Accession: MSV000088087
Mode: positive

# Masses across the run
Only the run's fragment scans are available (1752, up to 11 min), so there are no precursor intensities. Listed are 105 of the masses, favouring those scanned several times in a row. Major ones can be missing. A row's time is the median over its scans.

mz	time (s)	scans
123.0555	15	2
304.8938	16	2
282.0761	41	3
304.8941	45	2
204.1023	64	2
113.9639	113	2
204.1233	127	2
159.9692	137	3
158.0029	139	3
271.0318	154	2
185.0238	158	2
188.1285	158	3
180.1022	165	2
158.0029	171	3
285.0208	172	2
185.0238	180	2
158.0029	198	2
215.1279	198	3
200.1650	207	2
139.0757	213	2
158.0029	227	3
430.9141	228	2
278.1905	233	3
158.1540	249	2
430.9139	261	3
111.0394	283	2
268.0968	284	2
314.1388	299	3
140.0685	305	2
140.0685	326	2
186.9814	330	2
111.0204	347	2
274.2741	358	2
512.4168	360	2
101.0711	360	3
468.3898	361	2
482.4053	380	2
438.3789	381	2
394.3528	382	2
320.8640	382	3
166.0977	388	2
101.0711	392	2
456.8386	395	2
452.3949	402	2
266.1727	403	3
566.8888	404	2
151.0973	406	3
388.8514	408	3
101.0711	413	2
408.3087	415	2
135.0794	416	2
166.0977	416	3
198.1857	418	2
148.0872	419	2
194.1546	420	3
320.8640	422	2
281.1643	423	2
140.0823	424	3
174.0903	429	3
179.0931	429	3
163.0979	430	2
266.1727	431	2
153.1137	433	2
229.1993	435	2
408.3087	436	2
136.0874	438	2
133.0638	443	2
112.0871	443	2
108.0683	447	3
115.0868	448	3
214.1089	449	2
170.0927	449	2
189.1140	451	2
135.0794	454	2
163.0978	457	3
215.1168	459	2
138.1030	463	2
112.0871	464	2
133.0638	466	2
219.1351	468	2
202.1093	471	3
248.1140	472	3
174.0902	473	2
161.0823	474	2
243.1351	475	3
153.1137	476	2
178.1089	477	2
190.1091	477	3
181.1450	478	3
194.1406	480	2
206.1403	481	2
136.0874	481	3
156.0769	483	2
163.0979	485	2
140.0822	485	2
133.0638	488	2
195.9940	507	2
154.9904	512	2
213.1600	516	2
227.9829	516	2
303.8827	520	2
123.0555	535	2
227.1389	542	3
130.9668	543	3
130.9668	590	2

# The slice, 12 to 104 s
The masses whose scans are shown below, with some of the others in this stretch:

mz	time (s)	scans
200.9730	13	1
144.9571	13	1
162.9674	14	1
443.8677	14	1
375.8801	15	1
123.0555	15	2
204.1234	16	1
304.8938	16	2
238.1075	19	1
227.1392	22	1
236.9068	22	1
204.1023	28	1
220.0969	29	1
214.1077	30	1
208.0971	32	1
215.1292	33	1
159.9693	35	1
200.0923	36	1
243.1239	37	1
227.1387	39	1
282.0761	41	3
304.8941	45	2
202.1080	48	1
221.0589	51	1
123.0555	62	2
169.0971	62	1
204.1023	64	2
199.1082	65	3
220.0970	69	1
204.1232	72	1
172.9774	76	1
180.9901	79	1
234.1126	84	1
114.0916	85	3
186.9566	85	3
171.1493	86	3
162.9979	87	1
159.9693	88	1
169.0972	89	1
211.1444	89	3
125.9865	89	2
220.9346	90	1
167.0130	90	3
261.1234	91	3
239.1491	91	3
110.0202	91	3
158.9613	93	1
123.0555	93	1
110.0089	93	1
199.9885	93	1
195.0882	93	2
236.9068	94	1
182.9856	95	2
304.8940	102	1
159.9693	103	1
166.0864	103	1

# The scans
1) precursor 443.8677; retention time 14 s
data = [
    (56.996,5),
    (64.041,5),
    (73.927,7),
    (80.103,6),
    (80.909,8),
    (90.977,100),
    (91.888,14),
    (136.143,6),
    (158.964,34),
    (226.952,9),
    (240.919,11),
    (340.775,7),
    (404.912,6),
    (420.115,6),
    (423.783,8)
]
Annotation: Likely inorganic or metal-containing ion.

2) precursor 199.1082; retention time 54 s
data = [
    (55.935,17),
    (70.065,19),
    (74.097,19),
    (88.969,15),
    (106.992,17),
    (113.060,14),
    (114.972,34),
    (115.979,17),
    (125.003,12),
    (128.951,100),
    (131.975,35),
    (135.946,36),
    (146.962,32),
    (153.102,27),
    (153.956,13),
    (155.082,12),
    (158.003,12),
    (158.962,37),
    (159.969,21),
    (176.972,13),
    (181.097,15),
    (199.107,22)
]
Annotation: Losses from the precursor: H2O to 181.097, CH2O2 to 153.102, C5H7NO3 to 70.065. Ion formula probably C9H15N2O3+. This ion alone may not settle the call. Some main peaks are unassigned, so the spectrum may be mixed.

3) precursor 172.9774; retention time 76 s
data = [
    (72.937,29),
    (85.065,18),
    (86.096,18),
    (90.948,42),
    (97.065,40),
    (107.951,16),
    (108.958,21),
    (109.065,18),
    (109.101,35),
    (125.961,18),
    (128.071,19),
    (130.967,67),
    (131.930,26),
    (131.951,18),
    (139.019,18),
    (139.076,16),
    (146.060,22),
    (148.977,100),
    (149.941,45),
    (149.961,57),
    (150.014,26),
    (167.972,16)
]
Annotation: Likely inorganic or metal-containing ion.

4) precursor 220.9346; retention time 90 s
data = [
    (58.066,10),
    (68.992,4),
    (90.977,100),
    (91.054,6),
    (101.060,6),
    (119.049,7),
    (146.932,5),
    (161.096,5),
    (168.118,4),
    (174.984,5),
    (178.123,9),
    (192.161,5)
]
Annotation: Likely inorganic or metal-containing ion. This scan alone may not settle the call.

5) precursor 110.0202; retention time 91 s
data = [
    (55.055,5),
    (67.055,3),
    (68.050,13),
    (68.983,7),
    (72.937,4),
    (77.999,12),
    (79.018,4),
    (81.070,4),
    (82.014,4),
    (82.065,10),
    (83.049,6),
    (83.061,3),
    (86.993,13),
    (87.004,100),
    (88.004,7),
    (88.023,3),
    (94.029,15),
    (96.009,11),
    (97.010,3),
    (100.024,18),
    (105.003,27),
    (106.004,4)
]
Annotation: Likely inorganic or metal-containing ion.

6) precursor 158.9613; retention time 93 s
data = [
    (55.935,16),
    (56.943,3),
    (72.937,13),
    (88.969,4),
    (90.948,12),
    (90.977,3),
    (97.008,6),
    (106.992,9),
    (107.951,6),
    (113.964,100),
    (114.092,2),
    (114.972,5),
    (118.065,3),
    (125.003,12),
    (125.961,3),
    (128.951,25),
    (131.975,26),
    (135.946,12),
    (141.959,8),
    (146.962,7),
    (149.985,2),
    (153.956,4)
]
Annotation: Likely salt cluster ion.

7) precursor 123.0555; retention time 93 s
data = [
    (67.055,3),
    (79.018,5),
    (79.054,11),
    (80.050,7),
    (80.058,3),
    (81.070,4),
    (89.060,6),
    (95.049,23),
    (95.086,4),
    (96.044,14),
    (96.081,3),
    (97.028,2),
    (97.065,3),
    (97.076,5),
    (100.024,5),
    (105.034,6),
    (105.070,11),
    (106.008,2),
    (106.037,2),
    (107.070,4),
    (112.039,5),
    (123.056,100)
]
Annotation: Losses from the precursor: HCN to 96.044, HNCO to 80.050. Peaks explained: 96.044 C5H6NO+, 80.050 C5H6N+, 79.018 C5H3O+, 67.055 C5H7+. Ion C6H7N2O+, likely [M+H]+ of C6H6N2O; structure open.

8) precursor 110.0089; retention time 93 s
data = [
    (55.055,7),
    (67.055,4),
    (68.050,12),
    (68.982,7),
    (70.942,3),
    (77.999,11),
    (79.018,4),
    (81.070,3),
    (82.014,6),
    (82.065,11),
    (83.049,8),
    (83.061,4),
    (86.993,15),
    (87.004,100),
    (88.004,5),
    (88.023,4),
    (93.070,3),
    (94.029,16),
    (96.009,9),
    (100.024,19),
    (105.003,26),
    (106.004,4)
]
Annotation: Probably not a sample metabolite as such: magnesium adduct ion, MgC3H4NO2+.

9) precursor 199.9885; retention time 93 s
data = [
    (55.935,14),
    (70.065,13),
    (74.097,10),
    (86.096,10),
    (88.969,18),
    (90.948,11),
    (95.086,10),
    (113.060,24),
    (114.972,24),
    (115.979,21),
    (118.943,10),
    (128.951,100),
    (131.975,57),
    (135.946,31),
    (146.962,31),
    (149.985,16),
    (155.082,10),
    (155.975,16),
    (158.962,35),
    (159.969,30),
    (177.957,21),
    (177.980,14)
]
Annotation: Likely inorganic or metal-containing ion.

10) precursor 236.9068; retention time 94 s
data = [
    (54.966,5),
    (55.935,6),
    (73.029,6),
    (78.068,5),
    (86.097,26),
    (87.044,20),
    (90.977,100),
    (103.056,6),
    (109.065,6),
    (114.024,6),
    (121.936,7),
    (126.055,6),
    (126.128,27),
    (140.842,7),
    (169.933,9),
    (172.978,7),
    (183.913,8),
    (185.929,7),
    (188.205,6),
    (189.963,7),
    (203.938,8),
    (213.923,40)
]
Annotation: Likely inorganic or metal-containing ion.

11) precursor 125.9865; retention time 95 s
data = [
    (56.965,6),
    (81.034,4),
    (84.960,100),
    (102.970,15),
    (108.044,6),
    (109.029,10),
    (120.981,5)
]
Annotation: Probably not a sample metabolite as such: calcium adduct ion, CaC3H4NO2+.

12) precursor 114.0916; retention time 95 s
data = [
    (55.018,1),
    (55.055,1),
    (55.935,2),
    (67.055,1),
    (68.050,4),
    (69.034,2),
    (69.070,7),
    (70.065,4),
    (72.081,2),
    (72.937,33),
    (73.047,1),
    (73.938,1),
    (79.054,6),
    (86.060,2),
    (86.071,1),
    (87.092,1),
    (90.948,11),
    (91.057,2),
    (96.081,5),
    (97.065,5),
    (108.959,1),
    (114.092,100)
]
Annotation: Losses from the precursor: NH3 to 97.065, H2O to 96.081, H2O + NH3 to 79.054, CH3NO to 69.070. Ion C6H12NO+, likely [M+H]+ of C6H11NO; structure open.

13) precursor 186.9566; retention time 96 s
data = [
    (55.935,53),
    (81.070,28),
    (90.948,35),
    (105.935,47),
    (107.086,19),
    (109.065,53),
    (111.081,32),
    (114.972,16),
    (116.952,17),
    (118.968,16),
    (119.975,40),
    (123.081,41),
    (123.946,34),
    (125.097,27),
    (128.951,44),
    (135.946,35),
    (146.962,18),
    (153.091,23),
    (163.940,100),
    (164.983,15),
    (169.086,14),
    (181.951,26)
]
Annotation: Likely inorganic or metal-containing ion.

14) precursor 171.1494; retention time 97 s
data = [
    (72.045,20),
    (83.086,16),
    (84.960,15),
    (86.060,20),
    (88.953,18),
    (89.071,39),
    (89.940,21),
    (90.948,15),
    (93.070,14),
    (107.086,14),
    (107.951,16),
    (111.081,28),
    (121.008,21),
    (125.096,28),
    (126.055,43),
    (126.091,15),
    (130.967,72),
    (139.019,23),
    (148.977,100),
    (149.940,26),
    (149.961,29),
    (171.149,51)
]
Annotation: Losses from the precursor: C2H7N to 126.091. Peaks explained: 125.096 C8H13O+, 111.081 C7H11O+, 89.071 C3H9N2O+, 86.060 C4H8NO+, 83.086 C6H11+, 72.045 C3H6NO+. Ion formula probably C9H19N2O+. Some main peaks are unassigned, so the spectrum may be mixed.

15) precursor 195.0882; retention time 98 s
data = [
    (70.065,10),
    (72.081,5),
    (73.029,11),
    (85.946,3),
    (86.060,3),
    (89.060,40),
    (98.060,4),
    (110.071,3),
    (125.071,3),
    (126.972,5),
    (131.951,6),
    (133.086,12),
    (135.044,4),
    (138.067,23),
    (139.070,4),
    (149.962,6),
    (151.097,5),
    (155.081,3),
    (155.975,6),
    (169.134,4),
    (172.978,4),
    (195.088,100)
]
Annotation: Fragments with one fitting formula: 138.067 C6H8N3O+, 133.086 C6H13O3+, 89.060 C4H9O2+, 73.029 C3H5O2+, 70.065 C4H8N+. Tentative formulas, best first: C8H11N4O2+, score 0.33. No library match.

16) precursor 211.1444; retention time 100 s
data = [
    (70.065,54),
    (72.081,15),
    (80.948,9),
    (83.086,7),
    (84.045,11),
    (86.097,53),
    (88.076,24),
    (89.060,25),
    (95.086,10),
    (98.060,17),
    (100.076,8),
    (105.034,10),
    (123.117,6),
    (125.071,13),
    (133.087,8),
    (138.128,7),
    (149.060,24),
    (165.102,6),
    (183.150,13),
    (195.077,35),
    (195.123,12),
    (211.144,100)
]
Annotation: Losses from the precursor: CO to 183.150, C2H6O to 165.102. Fragments: 86.097 C5H12N+, 70.065 C4H8N+. [M+H]+ of C11H18N2O2; probably Cyclo(proline-leucine), CC(C)CC1NC(=O)C2CCCN2C1=O or a near isomer.
Possible structures for C11H18N2O2 [M+H]+ (probability): Cyclo(proline-leucine), CC(C)CC1NC(=O)C2CCCN2C1=O, p=44% | CC(C)CC1C(=O)NC2CCCN2C1=O, p=7% | not listed, p=49%

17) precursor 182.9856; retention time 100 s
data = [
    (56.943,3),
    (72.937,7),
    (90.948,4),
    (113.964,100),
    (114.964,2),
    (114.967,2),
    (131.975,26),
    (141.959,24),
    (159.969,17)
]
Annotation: Likely inorganic or metal-containing ion.

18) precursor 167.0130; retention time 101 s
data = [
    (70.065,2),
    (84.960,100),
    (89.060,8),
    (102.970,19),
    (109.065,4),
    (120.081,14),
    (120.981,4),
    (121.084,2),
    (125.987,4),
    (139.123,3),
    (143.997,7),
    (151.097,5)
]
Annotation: Likely inorganic or metal-containing ion.

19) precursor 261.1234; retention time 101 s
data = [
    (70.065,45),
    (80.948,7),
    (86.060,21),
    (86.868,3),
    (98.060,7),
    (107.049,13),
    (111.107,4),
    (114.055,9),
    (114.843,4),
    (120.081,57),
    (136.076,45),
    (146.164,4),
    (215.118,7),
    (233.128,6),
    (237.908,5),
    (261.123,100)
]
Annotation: Assigned product ions: 136.076 C8H10NO+, 120.081 C8H10N+, 114.055 C5H8NO2+, 107.049 C7H7O+, 86.060 C4H8NO+, 70.065 C4H8N+. Ion C14H17N2O3+, likely [M+H]+ of C14H16N2O3; structure open.

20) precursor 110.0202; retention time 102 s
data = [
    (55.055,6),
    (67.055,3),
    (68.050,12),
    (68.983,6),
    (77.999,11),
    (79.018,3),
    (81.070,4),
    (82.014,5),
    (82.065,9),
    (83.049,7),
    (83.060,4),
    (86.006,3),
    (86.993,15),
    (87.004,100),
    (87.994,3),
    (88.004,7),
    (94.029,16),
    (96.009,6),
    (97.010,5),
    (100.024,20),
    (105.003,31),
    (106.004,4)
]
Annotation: Likely inorganic or metal-containing ion.

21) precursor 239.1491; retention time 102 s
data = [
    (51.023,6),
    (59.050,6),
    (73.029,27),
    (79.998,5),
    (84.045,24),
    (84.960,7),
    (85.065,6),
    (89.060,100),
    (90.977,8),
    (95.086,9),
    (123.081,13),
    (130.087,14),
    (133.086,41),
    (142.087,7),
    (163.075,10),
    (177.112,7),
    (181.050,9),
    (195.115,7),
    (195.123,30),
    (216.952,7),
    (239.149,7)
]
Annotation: Fragment formulas: 195.123 C8H19O5+, 133.086 C6H13O3+, 89.060 C4H9O2+, 73.029 C3H5O2+. [M+H]+ of C10H22O6; best candidate, uncertain: pentaethylene glycol, OCCOCCOCCOCCOCCO.
Possible structures for C10H22O6 [M+H]+ (probability): pentaethylene glycol, OCCOCCOCCOCCOCCO, p=60% | not listed, p=40%

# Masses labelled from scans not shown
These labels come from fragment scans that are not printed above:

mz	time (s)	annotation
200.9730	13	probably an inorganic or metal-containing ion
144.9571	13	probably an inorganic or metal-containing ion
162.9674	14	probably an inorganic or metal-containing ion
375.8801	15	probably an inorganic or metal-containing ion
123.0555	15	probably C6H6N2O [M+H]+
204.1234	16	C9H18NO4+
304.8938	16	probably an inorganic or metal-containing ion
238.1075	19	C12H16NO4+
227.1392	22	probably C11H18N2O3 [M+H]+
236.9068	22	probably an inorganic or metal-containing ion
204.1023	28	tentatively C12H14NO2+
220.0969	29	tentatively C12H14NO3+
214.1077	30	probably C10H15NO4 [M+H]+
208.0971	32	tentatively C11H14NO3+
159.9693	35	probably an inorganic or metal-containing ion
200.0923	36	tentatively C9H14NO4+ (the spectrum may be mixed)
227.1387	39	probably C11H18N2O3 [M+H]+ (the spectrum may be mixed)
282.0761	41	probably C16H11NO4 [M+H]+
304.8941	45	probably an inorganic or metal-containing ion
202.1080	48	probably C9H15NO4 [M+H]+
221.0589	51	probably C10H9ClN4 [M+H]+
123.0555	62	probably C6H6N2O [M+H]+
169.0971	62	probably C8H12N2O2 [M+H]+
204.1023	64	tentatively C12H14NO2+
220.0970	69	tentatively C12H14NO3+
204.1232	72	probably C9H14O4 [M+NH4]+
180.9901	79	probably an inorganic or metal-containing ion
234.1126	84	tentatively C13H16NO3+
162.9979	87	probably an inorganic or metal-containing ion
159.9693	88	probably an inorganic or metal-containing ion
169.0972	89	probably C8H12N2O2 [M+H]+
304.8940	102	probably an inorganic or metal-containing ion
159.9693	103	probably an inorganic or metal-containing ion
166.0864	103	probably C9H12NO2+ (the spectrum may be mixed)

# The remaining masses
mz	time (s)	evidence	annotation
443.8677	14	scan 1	probably an inorganic or metal-containing ion
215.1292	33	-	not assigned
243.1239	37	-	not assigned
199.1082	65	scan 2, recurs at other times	tentatively C9H15N2O3+ (the spectrum may be mixed) (perhaps background, or a peak's tail)
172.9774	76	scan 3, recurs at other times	probably an inorganic or metal-containing ion (perhaps background, or a peak's tail)
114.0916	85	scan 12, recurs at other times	probably C6H11NO [M+H]+ (perhaps background, or a peak's tail)
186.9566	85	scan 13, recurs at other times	probably an inorganic or metal-containing ion (perhaps background, or a peak's tail)
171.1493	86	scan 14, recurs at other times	tentatively C9H19N2O+ (the spectrum may be mixed) (perhaps background, or a peak's tail)
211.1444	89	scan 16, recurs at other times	likely Cyclo(proline-leucine) or an isomer, C11H18N2O2 [M+H]+ (perhaps background, or a peak's tail)
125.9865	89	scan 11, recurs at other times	probably a calcium adduct ion (perhaps background, or a peak's tail)
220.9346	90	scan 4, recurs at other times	probably an inorganic or metal-containing ion (perhaps background, or a peak's tail)
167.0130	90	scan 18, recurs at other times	probably an inorganic or metal-containing ion (perhaps background, or a peak's tail)
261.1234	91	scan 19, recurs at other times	probably C14H16N2O3 [M+H]+ (perhaps background, or a peak's tail)
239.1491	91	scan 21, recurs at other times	tentatively pentaethylene glycol, C10H22O6 [M+H]+, usually a lab contaminant (perhaps background, or a peak's tail)
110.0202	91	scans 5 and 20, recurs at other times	probably an inorganic or metal-containing ion (perhaps background, or a peak's tail)
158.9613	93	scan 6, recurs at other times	probably a salt cluster ion (perhaps background, or a peak's tail)
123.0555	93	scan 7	probably C6H6N2O [M+H]+
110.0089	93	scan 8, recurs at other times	probably a magnesium adduct ion (perhaps background, or a peak's tail)
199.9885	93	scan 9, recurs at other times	probably an inorganic or metal-containing ion (perhaps background, or a peak's tail)
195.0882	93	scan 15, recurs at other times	not assigned (perhaps background, or a peak's tail)
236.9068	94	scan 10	probably an inorganic or metal-containing ion
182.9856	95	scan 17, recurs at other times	probably an inorganic or metal-containing ion (perhaps background, or a peak's tail)